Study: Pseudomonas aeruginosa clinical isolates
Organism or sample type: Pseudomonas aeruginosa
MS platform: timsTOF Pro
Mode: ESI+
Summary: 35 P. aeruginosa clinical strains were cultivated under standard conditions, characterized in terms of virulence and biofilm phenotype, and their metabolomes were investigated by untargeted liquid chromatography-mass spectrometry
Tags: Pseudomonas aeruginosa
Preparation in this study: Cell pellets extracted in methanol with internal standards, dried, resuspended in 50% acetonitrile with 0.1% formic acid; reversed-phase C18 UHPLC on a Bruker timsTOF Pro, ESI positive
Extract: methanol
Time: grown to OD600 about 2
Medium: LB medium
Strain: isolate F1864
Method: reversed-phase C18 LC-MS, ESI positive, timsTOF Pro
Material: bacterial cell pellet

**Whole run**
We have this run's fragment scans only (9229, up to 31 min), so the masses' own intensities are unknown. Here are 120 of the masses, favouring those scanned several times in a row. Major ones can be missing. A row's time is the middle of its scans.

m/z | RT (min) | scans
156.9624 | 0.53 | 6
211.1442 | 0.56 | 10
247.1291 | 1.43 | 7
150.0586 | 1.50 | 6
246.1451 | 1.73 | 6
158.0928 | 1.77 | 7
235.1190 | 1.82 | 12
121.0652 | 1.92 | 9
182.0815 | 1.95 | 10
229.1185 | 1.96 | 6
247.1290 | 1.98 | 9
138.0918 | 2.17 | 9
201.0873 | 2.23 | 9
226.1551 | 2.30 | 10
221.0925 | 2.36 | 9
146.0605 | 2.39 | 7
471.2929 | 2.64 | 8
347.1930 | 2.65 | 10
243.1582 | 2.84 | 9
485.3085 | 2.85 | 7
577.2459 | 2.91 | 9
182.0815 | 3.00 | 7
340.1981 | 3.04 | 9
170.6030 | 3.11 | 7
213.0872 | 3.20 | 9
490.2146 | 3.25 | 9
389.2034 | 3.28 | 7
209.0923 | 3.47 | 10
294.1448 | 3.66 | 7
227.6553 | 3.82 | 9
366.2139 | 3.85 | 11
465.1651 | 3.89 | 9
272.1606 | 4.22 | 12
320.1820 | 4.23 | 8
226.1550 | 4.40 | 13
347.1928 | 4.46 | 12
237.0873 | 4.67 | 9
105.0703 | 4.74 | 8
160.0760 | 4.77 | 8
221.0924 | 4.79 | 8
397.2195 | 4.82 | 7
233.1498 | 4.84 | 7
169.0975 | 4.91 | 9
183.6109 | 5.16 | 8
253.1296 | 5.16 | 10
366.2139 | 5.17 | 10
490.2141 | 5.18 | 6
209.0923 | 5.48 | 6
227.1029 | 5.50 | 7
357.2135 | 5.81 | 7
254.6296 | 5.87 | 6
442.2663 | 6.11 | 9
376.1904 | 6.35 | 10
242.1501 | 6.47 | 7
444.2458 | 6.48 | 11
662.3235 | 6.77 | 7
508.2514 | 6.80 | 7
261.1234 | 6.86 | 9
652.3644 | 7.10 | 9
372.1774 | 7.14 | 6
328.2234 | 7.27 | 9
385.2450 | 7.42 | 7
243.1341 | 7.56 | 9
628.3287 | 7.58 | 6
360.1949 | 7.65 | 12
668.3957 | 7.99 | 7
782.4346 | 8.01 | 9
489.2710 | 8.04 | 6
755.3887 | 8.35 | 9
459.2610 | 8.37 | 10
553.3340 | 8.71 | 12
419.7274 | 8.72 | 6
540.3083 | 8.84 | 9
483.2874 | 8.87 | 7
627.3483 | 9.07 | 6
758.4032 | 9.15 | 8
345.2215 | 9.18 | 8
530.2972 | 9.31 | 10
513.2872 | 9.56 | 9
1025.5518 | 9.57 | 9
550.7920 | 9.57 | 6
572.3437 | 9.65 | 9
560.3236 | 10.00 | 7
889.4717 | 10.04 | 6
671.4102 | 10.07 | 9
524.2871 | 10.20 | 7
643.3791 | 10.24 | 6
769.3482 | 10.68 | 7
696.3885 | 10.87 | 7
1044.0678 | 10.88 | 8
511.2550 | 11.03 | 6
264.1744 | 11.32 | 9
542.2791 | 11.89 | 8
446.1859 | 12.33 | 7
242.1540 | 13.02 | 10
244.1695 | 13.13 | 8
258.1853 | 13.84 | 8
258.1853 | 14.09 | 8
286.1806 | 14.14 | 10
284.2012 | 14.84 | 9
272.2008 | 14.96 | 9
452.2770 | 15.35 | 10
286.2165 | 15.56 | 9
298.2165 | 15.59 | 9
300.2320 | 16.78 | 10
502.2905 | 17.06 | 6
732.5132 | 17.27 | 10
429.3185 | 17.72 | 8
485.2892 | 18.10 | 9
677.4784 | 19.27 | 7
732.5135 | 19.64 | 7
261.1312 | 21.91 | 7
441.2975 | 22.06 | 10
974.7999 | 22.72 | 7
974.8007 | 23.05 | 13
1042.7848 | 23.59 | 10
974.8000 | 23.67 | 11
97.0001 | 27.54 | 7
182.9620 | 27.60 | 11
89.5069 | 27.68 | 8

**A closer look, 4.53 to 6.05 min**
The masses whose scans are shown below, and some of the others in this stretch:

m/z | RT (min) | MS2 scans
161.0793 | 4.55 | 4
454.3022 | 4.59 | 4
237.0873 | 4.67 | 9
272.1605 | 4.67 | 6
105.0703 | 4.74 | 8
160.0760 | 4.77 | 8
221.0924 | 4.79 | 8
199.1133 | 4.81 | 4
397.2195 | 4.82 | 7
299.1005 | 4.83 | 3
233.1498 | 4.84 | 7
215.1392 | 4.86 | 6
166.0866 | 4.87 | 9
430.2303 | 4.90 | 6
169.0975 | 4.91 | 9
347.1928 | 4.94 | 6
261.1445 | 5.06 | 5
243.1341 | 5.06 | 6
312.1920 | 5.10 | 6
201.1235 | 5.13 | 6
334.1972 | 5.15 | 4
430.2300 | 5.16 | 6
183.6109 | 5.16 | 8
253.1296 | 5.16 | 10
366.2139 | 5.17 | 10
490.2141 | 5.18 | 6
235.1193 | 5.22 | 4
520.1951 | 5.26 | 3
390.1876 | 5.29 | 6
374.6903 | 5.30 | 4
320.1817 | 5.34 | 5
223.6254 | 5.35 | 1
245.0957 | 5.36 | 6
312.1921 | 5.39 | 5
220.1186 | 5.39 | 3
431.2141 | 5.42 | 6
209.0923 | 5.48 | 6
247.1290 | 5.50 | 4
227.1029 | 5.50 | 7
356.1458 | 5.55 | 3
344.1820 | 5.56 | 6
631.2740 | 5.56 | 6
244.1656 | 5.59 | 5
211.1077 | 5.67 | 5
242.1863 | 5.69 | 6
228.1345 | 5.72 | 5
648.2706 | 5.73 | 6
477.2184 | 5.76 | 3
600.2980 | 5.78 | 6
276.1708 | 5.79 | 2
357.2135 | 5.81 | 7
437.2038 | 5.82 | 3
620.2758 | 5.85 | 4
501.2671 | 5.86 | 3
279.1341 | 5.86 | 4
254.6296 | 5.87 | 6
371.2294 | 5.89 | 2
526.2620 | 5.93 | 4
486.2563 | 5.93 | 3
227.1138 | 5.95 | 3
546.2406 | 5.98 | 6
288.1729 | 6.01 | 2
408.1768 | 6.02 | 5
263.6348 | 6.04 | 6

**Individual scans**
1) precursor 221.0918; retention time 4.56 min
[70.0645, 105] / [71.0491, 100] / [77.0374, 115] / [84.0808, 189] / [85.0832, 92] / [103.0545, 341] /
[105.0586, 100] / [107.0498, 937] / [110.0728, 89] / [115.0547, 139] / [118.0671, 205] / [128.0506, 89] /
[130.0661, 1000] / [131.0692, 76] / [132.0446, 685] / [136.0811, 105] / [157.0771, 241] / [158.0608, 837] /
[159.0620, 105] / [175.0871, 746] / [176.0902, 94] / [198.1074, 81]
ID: C11H13N2O3+; most likely C11H12N2O3 as [M+H]+. No structure assigned. (p = 0.96).
Chance of each structure for C11H12N2O3 [M+H]+:
Oxindolylalanine, NC(CC1C(=O)Nc2ccccc21)C(=O)O: 20%
O=C1CNC(=O)C(Cc2ccc(O)cc2)N1: 3%
something else: 77%
Peak formulas, by exact mass:
m/z 175.0871 C10H11N2O+ (CH2O2 lost)
m/z 158.0608 C10H8NO+ (CH5NO2 lost)
m/z 157.0771 C10H9N2+ (CH2O2 + H2O lost)
m/z 132.0446 C8H6NO+ (C3H7NO2 lost)
m/z 130.0661 C9H8N+ (C2H5NO3 lost)
m/z 128.0506 C9H6N+ (C2H7NO3 lost)
m/z 115.0547 C9H7+ (C2H6N2O3 lost)
m/z 107.0498 C7H7O+ (C4H6N2O2 lost)
m/z 103.0545 C8H7+ (C3H6N2O3 lost)
m/z 84.0808 C5H10N+ (C6H3NO3 lost)
m/z 71.0491 C4H7O+ (C7H6N2O2 lost)
m/z 70.0645 C4H8N+ (C7H5NO3 lost)

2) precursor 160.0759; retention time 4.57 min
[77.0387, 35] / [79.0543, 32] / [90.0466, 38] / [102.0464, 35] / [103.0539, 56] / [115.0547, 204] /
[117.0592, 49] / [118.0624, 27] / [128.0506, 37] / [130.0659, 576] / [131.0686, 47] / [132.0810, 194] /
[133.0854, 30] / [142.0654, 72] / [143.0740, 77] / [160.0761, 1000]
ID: Ion formula C10H10NO+; adduct and structure open. (p = 1.00). Class: Quinolines and derivatives.
Peak formulas, by exact mass:
m/z 160.0761 C10H10NO+ precursor
m/z 143.0740 C10H9N+•
m/z 142.0654 C10H8N+ (H2O lost)
m/z 132.0810 C9H10N+ (CO lost)
m/z 130.0659 C9H8N+ (CH2O lost)
m/z 128.0506 C9H6N+ (CH4O lost)
m/z 115.0547 C9H7+ (CH3NO lost)
m/z 103.0539 C8H7+ (C2H3NO lost)
m/z 79.0543 C6H7+ (C4H3NO lost)
m/z 77.0387 C6H5+ (C4H5NO lost)

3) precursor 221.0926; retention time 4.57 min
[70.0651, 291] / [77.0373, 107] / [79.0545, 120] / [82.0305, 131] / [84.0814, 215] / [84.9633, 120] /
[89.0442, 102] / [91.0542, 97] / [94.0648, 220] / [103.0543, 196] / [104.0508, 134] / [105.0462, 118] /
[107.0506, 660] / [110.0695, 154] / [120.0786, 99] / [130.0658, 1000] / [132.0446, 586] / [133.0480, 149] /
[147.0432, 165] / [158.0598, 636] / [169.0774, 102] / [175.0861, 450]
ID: C11H13N2O3+; most likely C11H12N2O3 as [M+H]+. No structure assigned. (p = 0.94).
Chance of each structure for C11H12N2O3 [M+H]+:
Oxindolylalanine, NC(CC1C(=O)Nc2ccccc21)C(=O)O: 19%
O=C1CNC(=O)C(Cc2ccc(O)cc2)N1: 3%
something else: 78%
Peak formulas, by exact mass:
m/z 175.0861 C10H11N2O+ (CH2O2 lost)
m/z 158.0598 C10H8NO+ (CH5NO2 lost)
m/z 132.0446 C8H6NO+ (C3H7NO2 lost)
m/z 130.0658 C9H8N+ (C2H5NO3 lost)
m/z 103.0543 C8H7+ (C3H6N2O3 lost)
m/z 94.0648 C6H8N+ (C5H5NO3 lost)
m/z 91.0542 C7H7+ (C4H6N2O3 lost)
m/z 84.0814 C5H10N+ (C6H3NO3 lost)
m/z 79.0545 C6H7+ (C5H6N2O3 lost)
m/z 70.0651 C4H8N+ (C7H5NO3 lost)

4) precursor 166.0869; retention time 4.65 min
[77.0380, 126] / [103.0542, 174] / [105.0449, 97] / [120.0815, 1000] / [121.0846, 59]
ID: Putatively Phenylalanine (C9H11NO2, [M+H]+): C(N)(Cc1ccccc1)C(=O)O. Class: Carboxylic acids and derivatives.
Peak formulas, by exact mass:
m/z 120.0815 C8H10N+ phenylalanine immonium
m/z 103.0542 C8H7+ (CH5NO2 lost)
m/z 77.0380 C6H5+ phenyl

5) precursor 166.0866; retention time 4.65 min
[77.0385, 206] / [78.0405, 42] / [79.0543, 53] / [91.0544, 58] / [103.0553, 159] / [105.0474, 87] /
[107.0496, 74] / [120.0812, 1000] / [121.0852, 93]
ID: Level 2: Phenylalanine | C9H11NO2 | [M+H]+ | NC(Cc1ccccc1)C(=O)O No standard was run, so an isomer is possible. Compound class: Organic acids and derivatives > Carboxylic acids and derivatives.
Peak formulas, by exact mass:
m/z 120.0812 C8H10N+ phenylalanine immonium
m/z 107.0496 C7H7O+ (C2H5NO lost)
m/z 103.0553 C8H7+ (CH5NO2 lost)
m/z 91.0544 C7H7+ benzyl/tropylium
m/z 79.0543 C6H7+ from *c1ccccc1
m/z 77.0385 C6H5+ phenyl

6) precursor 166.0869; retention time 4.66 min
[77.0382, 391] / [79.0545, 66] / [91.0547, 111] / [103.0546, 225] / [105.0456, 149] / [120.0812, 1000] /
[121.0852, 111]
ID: [M+H]+ of C9H11NO2: Phenylalanine, NC(Cc1ccccc1)C(=O)O. (p = 0.91). Class: Carboxylic acids and derivatives.
Chance of each structure for C9H11NO2 [M+H]+:
Phenylalanine, NC(Cc1ccccc1)C(=O)O: 91%
something else: 9%
Peak formulas, by exact mass:
m/z 120.0812 C8H10N+ phenylalanine immonium
m/z 103.0546 C8H7+ (CH5NO2 lost)
m/z 91.0547 C7H7+ benzyl/tropylium
m/z 79.0545 C6H7+ from *c1ccccc1
m/z 77.0382 C6H5+ phenyl

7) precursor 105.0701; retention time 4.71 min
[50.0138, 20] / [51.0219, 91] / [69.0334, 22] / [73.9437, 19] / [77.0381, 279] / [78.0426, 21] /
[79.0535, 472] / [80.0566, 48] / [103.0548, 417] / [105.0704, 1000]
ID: Ion formula C8H9+; adduct and structure open. (p = 1.00).
Peak formulas, by exact mass:
m/z 105.0704 C8H9+ precursor
m/z 79.0535 C6H7+ (C2H2 lost)
m/z 77.0381 C6H5+ (C2H4 lost)

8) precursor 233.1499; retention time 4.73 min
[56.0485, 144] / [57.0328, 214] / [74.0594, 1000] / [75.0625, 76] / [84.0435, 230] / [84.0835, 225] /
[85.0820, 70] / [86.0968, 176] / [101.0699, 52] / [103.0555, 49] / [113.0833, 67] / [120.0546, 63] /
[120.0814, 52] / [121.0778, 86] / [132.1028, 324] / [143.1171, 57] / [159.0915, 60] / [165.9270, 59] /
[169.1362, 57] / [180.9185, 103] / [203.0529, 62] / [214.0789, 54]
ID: C10H21N2O4+; most likely C10H20N2O4 as [M+H]+. No structure assigned. (p = 0.93). Class: Carboxylic acids and derivatives.
Chance of each structure for C10H20N2O4 [M+H]+:
Threonylleucine, CC(C)CC(NC(=O)C(N)C(C)O)C(=O)O: 10%
2-[(3-amino-2-hydroxybutanoyl)amino]-4-methylpentanoic acid, CC(C)CC(NC(=O)C(O)C(C)N)C(=O)O: 4%
something else: 86%
Peak formulas, by exact mass:
m/z 132.1028 C6H14NO2+ (C4H7NO2 lost)
m/z 120.0814 C8H10N+
m/z 86.0968 C5H12N+ (C5H9NO4 lost)
m/z 74.0594 C3H8NO+ (C7H13NO3 lost)
m/z 57.0328 C3H5O+ (C7H16N2O3 lost)

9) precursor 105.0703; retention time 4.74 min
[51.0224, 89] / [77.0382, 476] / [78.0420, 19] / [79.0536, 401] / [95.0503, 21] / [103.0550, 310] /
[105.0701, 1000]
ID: Ion formula C8H9+; adduct and structure open. (p = 1.00).
Peak formulas, by exact mass:
m/z 105.0701 C8H9+ precursor
m/z 79.0536 C6H7+ (C2H2 lost)
m/z 77.0382 C6H5+ (C2H4 lost)
m/z 51.0224 C4H3+ (C4H6 lost)

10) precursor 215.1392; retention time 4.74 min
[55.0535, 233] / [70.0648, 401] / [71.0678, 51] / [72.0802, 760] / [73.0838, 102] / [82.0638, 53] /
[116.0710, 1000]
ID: Valylproline, C10H18N2O3, [M+H]+, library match (level 2). SMILES OC(=O)C1CCCN1C(=O)C(N)C(C)C. Compound class: Organic acids and derivatives / Carboxylic acids and derivatives.
Peak formulas, by exact mass:
m/z 116.0710 C5H10NO2+ from *N1CCCC1C(=O)O
m/z 72.0802 C4H10N+ valine immonium
m/z 70.0648 C4H8N+ pyrrolinium (proline/pyrrolidine immonium)
m/z 55.0535 C4H7+ (C6H12N2O3 lost)

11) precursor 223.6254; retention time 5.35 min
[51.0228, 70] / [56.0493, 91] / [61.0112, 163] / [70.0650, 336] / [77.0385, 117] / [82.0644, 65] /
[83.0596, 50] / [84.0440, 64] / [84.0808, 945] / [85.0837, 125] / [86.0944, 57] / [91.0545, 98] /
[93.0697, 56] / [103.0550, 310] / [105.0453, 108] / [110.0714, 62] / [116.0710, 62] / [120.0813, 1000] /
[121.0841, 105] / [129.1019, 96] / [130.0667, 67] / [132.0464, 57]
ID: No confident match or formula.

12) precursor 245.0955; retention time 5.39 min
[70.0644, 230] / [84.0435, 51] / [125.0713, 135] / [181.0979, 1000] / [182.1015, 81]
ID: Tentatively Cyclo(L-Pro-OMet), C[S+]([O-])CCC1NC(=O)C2CCCN2C1=O or a related isomer (C10H16N2O3S, [M+H]+). (p = 0.65). Class: Carboxylic acids and derivatives.
Peak formulas, by exact mass:
m/z 181.0979 C9H13N2O2+ (CH4OS lost)
m/z 125.0713 C6H9N2O+ (C4H8O2S lost)
m/z 70.0644 C4H8N+ (C6H9NO3S lost)

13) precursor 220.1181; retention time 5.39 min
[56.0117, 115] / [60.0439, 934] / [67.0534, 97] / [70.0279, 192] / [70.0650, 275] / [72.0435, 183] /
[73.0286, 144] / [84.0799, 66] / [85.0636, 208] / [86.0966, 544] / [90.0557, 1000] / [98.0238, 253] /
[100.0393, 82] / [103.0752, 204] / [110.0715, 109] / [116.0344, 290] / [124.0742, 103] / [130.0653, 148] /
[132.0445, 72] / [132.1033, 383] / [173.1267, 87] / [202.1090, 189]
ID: Likely pantothenic acid, CC(C)(CO)C(O)C(=O)NCCC(=O)O or a close isomer (C9H17NO5, [M+H]+). (p = 0.75).
Chance of each structure for C9H17NO5 [M+H]+:
pantothenic acid, CC(C)(CO)C(O)C(=O)NCCC(=O)O: 48%
3-[(2,4-dihydroxy-4-methylpentanoyl)amino]propanoic acid, CC(C)(O)CC(O)C(=O)NCCC(=O)O: 6%
CC(C)(CO)C(O)C(=O)OCCC(N)=O: 6%
something else: 40%
Peak formulas, by exact mass:
m/z 132.0445 C8H6NO+
m/z 130.0653 C9H8N+
m/z 116.0344 C4H6NO3+ (C5H12O2 lost)
m/z 103.0752 C5H11O2+ (C4H7NO3 lost)
m/z 100.0393 C4H6NO2+ (C5H12O3 lost)
m/z 98.0238 C4H4NO2+
m/z 90.0557 C3H8NO2+ (C6H10O3 lost)
m/z 86.0966 C5H12N+ (C4H6O5 lost)
m/z 73.0286 C3H5O2+ (C6H13NO3 lost)
m/z 70.0650 C4H8N+ (C5H10O5 lost)
m/z 70.0279 C3H4NO+ (C6H14O4 lost)
m/z 67.0534 C5H7+ (C4H11NO5 lost)
m/z 60.0439 C2H6NO+ (C7H12O4 lost)

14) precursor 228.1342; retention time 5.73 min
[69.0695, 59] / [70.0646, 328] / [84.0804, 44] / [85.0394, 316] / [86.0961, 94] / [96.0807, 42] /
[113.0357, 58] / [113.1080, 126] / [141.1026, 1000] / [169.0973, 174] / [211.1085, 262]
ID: C10H18N3O3+; most likely C10H17N3O3 as [M+H]+. No structure assigned. (p = 0.88). Class: Carboxylic acids and derivatives.
Chance of each structure for C10H17N3O3 [M+H]+:
Cordycedipeptide A, CCC(C)C1NC(=O)C(CC(N)=O)NC1=O: 39%
CC(C)CC1NC(=O)C(CC(N)=O)NC1=O: 20%
something else: 41%
Peak formulas, by exact mass:
m/z 211.1085 C10H15N2O3+ (NH3 lost)
m/z 169.0973 C8H13N2O2+ (C2H5NO lost)
m/z 141.1026 C7H13N2O+ (C3H5NO2 lost)
m/z 113.1080 C6H13N2+ (C4H5NO3 lost)
m/z 113.0357 C4H5N2O2+ (C6H13NO lost)
m/z 96.0807 C6H10N+ (C4H8N2O3 lost)
m/z 86.0961 C5H12N+ (C5H6N2O3 lost)
m/z 85.0394 C3H5N2O+ (C7H13NO2 lost)
m/z 84.0804 C5H10N+ (C5H8N2O3 lost)
m/z 70.0646 C4H8N+ (C6H10N2O3 lost)
m/z 69.0695 C5H9+ (C5H9N3O3 lost)

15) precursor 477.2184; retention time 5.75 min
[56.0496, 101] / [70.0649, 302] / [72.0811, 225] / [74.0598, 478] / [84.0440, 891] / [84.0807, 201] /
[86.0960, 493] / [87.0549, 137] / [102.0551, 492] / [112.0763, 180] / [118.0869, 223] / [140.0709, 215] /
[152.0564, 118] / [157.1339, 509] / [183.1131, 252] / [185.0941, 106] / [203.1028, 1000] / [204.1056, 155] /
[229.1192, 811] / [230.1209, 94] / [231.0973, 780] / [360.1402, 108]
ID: C19H33N4O10+; most likely C19H32N4O10 as [M+H]+. No structure assigned. (p = 0.95). Class: Polypeptides.
Chance of each structure for C19H32N4O10 [M+H]+:
CC(C)C(NC(=O)C(CCC(=O)O)NC(=O)C(CCC(=O)O)NC(=O)C(N)C(C)O)C(=O)O (in silico): 16%
something else: 84%
Peak formulas, by exact mass:
m/z 360.1402 C14H22N3O8+ (C5H11NO2 lost)
m/z 231.0973 C9H15N2O5+
m/z 229.1192 C10H17N2O4+
m/z 203.1028 C8H15N2O4+
m/z 185.0941 C11H11N3+•
m/z 183.1131 C9H15N2O2+
m/z 157.1339 C8H17N2O+
m/z 152.0564 C4H10NO5+
m/z 140.0709 C7H10NO2+
m/z 118.0869 C5H12NO2+
m/z 112.0763 C6H10NO+
m/z 102.0551 C4H8NO2+
m/z 87.0549 C3H7N2O+
m/z 86.0960 C5H12N+
m/z 84.0807 C5H10N+
m/z 84.0440 C4H6NO+
m/z 74.0598 C3H8NO+
m/z 72.0811 C4H10N+
m/z 70.0649 C4H8N+
m/z 56.0496 C3H6N+

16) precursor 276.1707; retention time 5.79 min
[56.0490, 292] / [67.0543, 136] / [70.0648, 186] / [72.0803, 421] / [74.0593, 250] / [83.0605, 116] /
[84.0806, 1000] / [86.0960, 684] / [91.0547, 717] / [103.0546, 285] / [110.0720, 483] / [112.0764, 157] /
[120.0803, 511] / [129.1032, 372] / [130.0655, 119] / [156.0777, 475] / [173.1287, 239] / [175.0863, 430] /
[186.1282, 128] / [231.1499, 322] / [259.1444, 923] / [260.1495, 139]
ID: Best ion formula, uncertain: C15H22N3O2+. (p = 0.52).
Chance of each structure for C15H21N3O2 [M+H]+:
3-(4-aminobutyl)-6-benzylpiperazine-2,5-dione, NCCCCC1NC(=O)C(Cc2ccccc2)NC1=O: 25%
something else: 75%
Peak formulas, by exact mass:
m/z 259.1444 C15H19N2O2+ (NH3 lost)
m/z 231.1499 C14H19N2O+ (CH3NO lost)
m/z 186.1282 C13H16N+ (C2H6N2O2 lost)
m/z 175.0863 C10H11N2O+ (C5H11NO lost)
m/z 173.1287 C8H17N2O2+ (C7H5N lost)
m/z 156.0777 C6H10N3O2+ (C9H12 lost)
m/z 130.0655 C9H8N+ (C6H14N2O2 lost)
m/z 129.1032 C6H13N2O+ (C9H9NO lost)
m/z 120.0803 C8H10N+ (C7H12N2O2 lost)
m/z 110.0720 C5H8N3+ (C10H14O2 lost)
m/z 103.0546 C8H7+ (C7H15N3O2 lost)
m/z 91.0547 C7H7+ (C8H15N3O2 lost)
m/z 86.0960 C5H12N+ (C10H10N2O2 lost)
m/z 84.0806 C5H10N+ (C10H12N2O2 lost)
m/z 83.0605 C4H7N2+ (C11H15NO2 lost)
m/z 74.0593 C3H8NO+
m/z 72.0803 C4H10N+
m/z 70.0648 C4H8N+
m/z 67.0543 C5H7+
m/z 56.0490 C3H6N+

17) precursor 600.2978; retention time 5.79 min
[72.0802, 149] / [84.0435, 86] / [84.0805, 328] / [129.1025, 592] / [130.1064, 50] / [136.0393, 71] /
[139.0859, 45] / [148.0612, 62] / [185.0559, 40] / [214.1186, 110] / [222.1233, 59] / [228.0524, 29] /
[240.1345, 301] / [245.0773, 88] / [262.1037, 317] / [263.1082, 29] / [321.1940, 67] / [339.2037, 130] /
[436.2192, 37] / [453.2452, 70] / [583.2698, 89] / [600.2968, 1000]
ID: C25H42N7O10+; most likely C25H41N7O10 as [M+H]+. No structure assigned. (p = 0.92). Class: Peptidomimetics.
Chance of each structure for C25H41N7O10 [M+H]+:
CC(C)C(NC(=O)C(CCCCN)NC(=O)C1CCC(=O)N1)C(=O)NC(CC(N)=O)C(=O)NC(CCC(=O)O)C(=O)O (in silico): 18%
something else: 82%
Peak formulas, by exact mass:
m/z 600.2968 C25H42N7O10+ precursor
m/z 339.2037 C16H27N4O4+
m/z 262.1037 C9H16N3O6+
m/z 240.1345 C11H18N3O3+
m/z 228.0524 C10H6N5O2+
m/z 222.1233 C11H16N3O2+
m/z 214.1186 C9H16N3O3+
m/z 185.0559 C7H9N2O4+
m/z 136.0393 C7H6NO2+
m/z 129.1025 C6H13N2O+
m/z 84.0805 C5H10N+
m/z 72.0802 C4H10N+

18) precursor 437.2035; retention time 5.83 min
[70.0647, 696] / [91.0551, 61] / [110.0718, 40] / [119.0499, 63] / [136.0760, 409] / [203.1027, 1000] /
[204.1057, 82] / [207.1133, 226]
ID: C20H29N4O7+; most likely C20H28N4O7 as [M+H]+. No structure assigned. (p = 1.00). Class: Polypeptides.
Chance of each structure for C20H28N4O7 [M+H]+:
CC(NC(=O)C(N)Cc1ccc(O)cc1)C(=O)N1CCCC1C(=O)NC(CO)C(=O)O (in silico): 10%
CC(N)C(=O)NC(Cc1ccc(O)cc1)C(=O)N1CCCC1C(=O)NC(CO)C(=O)O (in silico): 6%
something else: 84%
Peak formulas, by exact mass:
m/z 207.1133 C11H15N2O2+
m/z 203.1027 C8H15N2O4+
m/z 136.0760 C8H10NO+
m/z 119.0499 C8H7O+
m/z 110.0718 C5H8N3+
m/z 91.0551 C7H7+
m/z 70.0647 C4H8N+

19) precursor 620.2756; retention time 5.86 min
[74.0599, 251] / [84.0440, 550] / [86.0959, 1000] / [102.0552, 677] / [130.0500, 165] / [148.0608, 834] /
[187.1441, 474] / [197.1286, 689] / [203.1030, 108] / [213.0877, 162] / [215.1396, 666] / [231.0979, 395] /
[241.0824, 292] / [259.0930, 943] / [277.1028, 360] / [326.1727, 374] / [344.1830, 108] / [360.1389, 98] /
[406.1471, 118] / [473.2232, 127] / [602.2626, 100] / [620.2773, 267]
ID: C25H42N5O13+; most likely C25H41N5O13 as [M+H]+. No structure assigned. (p = 0.99). Class: Polypeptides.
Chance of each structure for C25H41N5O13 [M+H]+:
CC(C)CC(N)C(=O)NC(C(=O)NC(CCC(=O)O)C(=O)NC(CCC(=O)O)C(=O)NC(CCC(=O)O)C(=O)O)C(C)O (in silico): 9%
CCC(C)C(N)C(=O)NC(C(=O)NC(CCC(=O)O)C(=O)NC(CCC(=O)O)C(=O)NC(CCC(=O)O)C(=O)O)C(C)O (in silico): 4%
something else: 87%
Peak formulas, by exact mass:
m/z 620.2773 C25H42N5O13+ precursor
m/z 406.1471 C15H24N3O10+
m/z 344.1830 C15H26N3O6+
m/z 326.1727 C15H24N3O5+
m/z 259.0930 C10H15N2O6+
m/z 241.0824 C10H13N2O5+
m/z 231.0979 C9H15N2O5+
m/z 215.1396 C10H19N2O3+
m/z 213.0877 C9H13N2O4+
m/z 203.1030 C8H15N2O4+
m/z 197.1286 C10H17N2O2+
m/z 187.1441 C9H19N2O2+
m/z 148.0608 C5H10NO4+
m/z 130.0500 C5H8NO3+
m/z 102.0552 C4H8NO2+
m/z 86.0959 C5H12N+
m/z 84.0440 C4H6NO+
m/z 74.0599 C3H8NO+

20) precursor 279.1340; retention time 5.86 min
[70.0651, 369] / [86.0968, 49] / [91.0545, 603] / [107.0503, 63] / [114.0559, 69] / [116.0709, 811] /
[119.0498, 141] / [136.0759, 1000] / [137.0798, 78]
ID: C14H18N2O4, seen as [M+H]+. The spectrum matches tyrosyl-proline, NC(Cc1ccc(O)cc1)C(=O)N1CCCC1C(=O)O (MSI level 2). Compound class: Organic acids and derivatives > Carboxylic acids and derivatives.
Peak formulas, by exact mass:
m/z 136.0759 C8H10NO+ tyrosine immonium
m/z 119.0498 C8H7O+ (C6H12N2O3 lost)
m/z 116.0709 C5H10NO2+ from *N1CCCC1C(=O)O
m/z 114.0559 C5H8NO2+ from *N1CCCC1C(=O)O
m/z 91.0545 C7H7+ benzyl/tropylium
m/z 86.0968 C5H12N+ (C9H7NO4 lost)
m/z 70.0651 C4H8N+ pyrrolinium (proline/pyrrolidine immonium)

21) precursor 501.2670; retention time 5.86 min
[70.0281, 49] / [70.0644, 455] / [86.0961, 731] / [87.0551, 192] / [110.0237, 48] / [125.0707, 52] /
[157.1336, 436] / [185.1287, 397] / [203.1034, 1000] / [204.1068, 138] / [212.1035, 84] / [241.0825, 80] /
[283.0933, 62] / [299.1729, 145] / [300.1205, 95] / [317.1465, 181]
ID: C21H37N6O8+; most likely C21H36N6O8 as [M+H]+. No structure assigned. (p = 0.97). Class: Polypeptides.
Chance of each structure for C21H36N6O8 [M+H]+:
CC(C)CC(NC(=O)C(C)N)C(=O)NC(CC(N)=O)C(=O)N1CCCC1C(=O)NC(CO)C(=O)O (in silico): 16%
CC(C)CC(NC(=O)C(C)N)C(=O)NC(CC(N)=O)C(=O)NC(CO)C(=O)N1CCCC1C(=O)O: 3%
something else: 81%
Peak formulas, by exact mass:
m/z 317.1465 C12H21N4O6+ (C9H16N2O2 lost)
m/z 300.1205 C12H18N3O6+
m/z 299.1729 C13H23N4O4+
m/z 283.0933 C12H15N2O6+
m/z 212.1035 C9H14N3O3+
m/z 185.1287 C9H17N2O2+
m/z 157.1336 C8H17N2O+
m/z 125.0707 C6H9N2O+
m/z 110.0237 C5H4NO2+
m/z 87.0551 C3H7N2O+
m/z 86.0961 C5H12N+
m/z 70.0644 C4H8N+
m/z 70.0281 C3H4NO+

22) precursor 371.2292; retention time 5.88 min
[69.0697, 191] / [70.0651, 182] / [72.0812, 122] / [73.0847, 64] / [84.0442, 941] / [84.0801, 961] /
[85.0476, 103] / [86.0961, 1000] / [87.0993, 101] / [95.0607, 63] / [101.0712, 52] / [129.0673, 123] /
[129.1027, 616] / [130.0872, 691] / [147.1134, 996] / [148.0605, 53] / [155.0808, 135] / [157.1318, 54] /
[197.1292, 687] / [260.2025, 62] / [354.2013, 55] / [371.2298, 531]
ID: Level 3: related to the [M+H]+ ion of PyroGlu-Pro-Lys, NCCCCC(NC(=O)C1CCCN1C(=O)C1CCC(=O)N1)C(=O)O, with +CH4 (+16.0313 Da). Likely C17H30N4O5, observed as [M+H]+. The link is tentative.
Peak formulas, by exact mass:
m/z 371.2298 C17H31N4O5+ precursor
m/z 197.1292 C10H17N2O2+ (C7H14N2O3 lost)
m/z 147.1134 C6H15N2O2+
m/z 130.0872 C6H12NO2+
m/z 129.1027 C6H13N2O+
m/z 86.0961 C5H12N+
m/z 84.0801 C5H10N+
m/z 84.0442 C4H6NO+
m/z 70.0651 C4H8N+

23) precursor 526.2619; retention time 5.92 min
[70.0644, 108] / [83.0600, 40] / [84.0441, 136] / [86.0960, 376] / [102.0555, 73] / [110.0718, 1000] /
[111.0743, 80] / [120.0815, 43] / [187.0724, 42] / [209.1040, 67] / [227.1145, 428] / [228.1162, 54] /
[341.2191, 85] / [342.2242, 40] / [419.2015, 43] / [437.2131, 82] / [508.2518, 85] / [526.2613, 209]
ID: C22H36N7O8+; most likely C22H35N7O8 as [M+H]+. No structure assigned. (p = 0.96). Class: Polypeptides.
Chance of each structure for C22H35N7O8 [M+H]+:
CCC(C)C(NC(=O)CNC(=O)C(N)CCC(=O)O)C(=O)NC(Cc1cnc[nH]1)C(=O)NC(C)C(=O)O (in silico): 14%
CC(C)CC(NC(=O)CNC(=O)C(N)CCC(=O)O)C(=O)NC(Cc1cnc[nH]1)C(=O)NC(C)C(=O)O: 8%
something else: 78%
Peak formulas, by exact mass:
m/z 526.2613 C22H36N7O8+ precursor
m/z 508.2518 C22H34N7O7+ (H2O lost)
m/z 437.2131 C19H29N6O6+ (C3H7NO2 lost)
m/z 227.1145 C9H15N4O3+
m/z 209.1040 C9H13N4O2+
m/z 120.0815 C8H10N+
m/z 110.0718 C5H8N3+
m/z 102.0555 C4H8NO2+
m/z 86.0960 C5H12N+
m/z 84.0441 C4H6NO+
m/z 83.0600 C4H7N2+
m/z 70.0644 C4H8N+

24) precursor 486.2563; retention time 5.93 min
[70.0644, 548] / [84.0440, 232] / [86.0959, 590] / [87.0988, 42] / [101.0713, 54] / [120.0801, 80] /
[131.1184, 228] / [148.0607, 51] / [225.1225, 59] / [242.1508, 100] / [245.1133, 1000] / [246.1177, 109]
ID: Ion formula C21H36N5O8+; adduct and structure open. (p = 1.00).
Peak formulas, by exact mass:
m/z 245.1133 C10H17N2O5+
m/z 242.1508 C11H20N3O3+
m/z 148.0607 C5H10NO4+
m/z 131.1184 C6H15N2O+
m/z 120.0801 C8H10N+
m/z 101.0713 C4H9N2O+
m/z 86.0959 C5H12N+
m/z 84.0440 C4H6NO+
m/z 70.0644 C4H8N+

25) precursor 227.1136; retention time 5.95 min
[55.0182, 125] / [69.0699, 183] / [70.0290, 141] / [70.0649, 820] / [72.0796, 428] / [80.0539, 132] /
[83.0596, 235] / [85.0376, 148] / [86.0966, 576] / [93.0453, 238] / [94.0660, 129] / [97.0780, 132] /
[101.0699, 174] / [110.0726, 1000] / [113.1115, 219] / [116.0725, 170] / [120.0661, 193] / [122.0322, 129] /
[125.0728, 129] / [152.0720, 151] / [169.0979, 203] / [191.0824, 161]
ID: Ion formula C9H15N4O3+; adduct and structure open. Possibly formed in the source. (p = 0.97).
Peak formulas, by exact mass:
m/z 169.0979 C8H13N2O2+ (CH2N2O lost)
m/z 120.0661 C4H10NO3+ (C5H5N3 lost)
m/z 94.0660 C6H8N+ (C3H7N3O3 lost)
m/z 93.0453 C5H5N2+ (C4H10N2O3 lost)
m/z 86.0966 C5H12N+ (C4H3N3O3 lost)
m/z 83.0596 C4H7N2+ (C5H8N2O3 lost)
m/z 70.0649 C4H8N+ (C5H7N3O3 lost)
m/z 70.0290 C3H4NO+ (C6H11N3O2 lost)
m/z 69.0699 C5H9+ (C4H6N4O3 lost)
m/z 55.0182 C3H3O+ (C6H12N4O2 lost)

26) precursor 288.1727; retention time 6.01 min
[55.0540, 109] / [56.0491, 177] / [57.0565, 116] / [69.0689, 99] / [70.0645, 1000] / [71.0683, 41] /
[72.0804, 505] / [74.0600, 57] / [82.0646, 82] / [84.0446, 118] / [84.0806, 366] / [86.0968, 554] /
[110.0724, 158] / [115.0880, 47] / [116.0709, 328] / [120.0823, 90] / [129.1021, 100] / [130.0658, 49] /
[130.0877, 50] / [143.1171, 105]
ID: Ranked ion formulas (unconfirmed): C14H27NO3P+, score 0.62. If right, neutral C14H26NO3P, [M+H]+. Under C14H27NO3P+: fragments: 130.0658 C9H8N+, 86.0968 C5H12N+, 84.0806 C5H10N+, 82.0646 C5H8N+, 72.0804 C4H10N+, 70.0645 C4H8N+, 56.0491 C3H6N+, 55.0540 C4H7+.

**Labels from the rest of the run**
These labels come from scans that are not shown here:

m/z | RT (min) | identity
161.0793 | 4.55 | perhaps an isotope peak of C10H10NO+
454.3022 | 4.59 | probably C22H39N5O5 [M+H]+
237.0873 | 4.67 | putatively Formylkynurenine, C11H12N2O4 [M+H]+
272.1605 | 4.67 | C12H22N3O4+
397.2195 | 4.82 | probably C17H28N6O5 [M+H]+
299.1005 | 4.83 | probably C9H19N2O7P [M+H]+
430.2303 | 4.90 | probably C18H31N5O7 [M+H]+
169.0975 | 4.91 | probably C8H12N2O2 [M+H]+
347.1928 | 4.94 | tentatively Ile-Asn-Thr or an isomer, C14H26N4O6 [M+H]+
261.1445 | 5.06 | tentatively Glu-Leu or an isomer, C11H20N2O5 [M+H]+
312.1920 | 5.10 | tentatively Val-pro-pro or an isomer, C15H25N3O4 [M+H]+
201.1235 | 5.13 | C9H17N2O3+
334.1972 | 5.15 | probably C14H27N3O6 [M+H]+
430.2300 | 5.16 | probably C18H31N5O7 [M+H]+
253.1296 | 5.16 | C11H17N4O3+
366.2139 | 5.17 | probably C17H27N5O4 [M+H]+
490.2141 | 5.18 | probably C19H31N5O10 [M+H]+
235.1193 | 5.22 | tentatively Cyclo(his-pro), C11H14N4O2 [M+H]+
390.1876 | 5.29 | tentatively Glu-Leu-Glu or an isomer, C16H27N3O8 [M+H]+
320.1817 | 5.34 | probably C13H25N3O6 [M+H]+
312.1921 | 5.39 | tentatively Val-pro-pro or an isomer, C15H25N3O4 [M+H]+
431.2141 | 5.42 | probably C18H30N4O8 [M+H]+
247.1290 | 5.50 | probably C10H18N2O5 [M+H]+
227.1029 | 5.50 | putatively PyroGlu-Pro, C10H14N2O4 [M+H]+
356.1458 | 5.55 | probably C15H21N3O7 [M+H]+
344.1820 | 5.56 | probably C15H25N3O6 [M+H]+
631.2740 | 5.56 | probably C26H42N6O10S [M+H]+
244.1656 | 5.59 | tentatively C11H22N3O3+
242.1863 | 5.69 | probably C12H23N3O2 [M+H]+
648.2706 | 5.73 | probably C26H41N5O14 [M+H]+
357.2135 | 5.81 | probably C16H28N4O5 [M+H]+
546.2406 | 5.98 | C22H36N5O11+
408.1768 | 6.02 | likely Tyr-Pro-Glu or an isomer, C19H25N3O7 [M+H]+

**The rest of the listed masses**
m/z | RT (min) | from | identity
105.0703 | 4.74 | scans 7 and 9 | C8H9+
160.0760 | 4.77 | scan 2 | C10H10NO+
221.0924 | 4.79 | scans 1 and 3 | probably C11H12N2O3 [M+H]+
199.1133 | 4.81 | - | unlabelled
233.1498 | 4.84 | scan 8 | probably C10H20N2O4 [M+H]+
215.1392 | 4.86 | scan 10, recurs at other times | putatively Valylproline, C10H18N2O3 [M+H]+ (perhaps background, or a peak's tail)
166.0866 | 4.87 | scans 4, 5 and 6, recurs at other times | putatively Phenylalanine, C9H11NO2 [M+H]+ (perhaps background, or a peak's tail)
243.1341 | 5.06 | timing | probably [M+H-H2O]+ of the molecule that gives 261.1445 (tentatively Glu-Leu or an isomer)
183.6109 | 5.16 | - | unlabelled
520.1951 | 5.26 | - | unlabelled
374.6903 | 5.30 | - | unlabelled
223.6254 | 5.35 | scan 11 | unlabelled
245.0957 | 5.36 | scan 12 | tentatively Cyclo(L-Pro-OMet) or an isomer, C10H16N2O3S [M+H]+
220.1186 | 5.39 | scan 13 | likely pantothenic acid or an isomer, C9H17NO5 [M+H]+
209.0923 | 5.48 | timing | probably [M+H-H2O]+ of the molecule that gives 227.1029 (putatively PyroGlu-Pro)
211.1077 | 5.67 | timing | probably [M+H-NH3]+ of the molecule that gives 228.1345 (C10H17N3O3)
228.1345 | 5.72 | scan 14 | probably C10H17N3O3 [M+H]+
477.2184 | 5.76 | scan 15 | probably C19H32N4O10 [M+H]+
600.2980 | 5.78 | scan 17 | probably C25H41N7O10 [M+H]+
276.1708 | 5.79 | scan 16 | tentatively C15H22N3O2+
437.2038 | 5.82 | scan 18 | probably C20H28N4O7 [M+H]+
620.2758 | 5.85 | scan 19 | probably C25H41N5O13 [M+H]+
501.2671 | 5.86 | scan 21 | probably C21H36N6O8 [M+H]+
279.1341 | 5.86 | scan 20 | putatively tyrosyl-proline, C14H18N2O4 [M+H]+
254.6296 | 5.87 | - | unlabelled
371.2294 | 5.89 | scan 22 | probably C17H30N4O5 [M+H]+
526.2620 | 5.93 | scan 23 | probably C22H35N7O8 [M+H]+
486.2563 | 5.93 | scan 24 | C21H36N5O8+
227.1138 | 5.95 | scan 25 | C9H15N4O3+
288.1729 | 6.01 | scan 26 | unlabelled
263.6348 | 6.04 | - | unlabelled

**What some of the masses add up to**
- At 5.06 min, 2 masses probably come from one molecule, tentatively Glu-Leu or an isomer (C11H20N2O5): 261.1445 [M+H]+ and 243.1341 [M+H-H2O]+.
- At 5.50 min, 2 masses probably come from one molecule, putatively PyroGlu-Pro (C10H14N2O4): 227.1029 [M+H]+ and 209.0923 [M+H-H2O]+.
- At 5.72 min, 2 masses probably come from one molecule, C10H17N3O3: 228.1345 [M+H]+ and 211.1077 [M+H-NH3]+.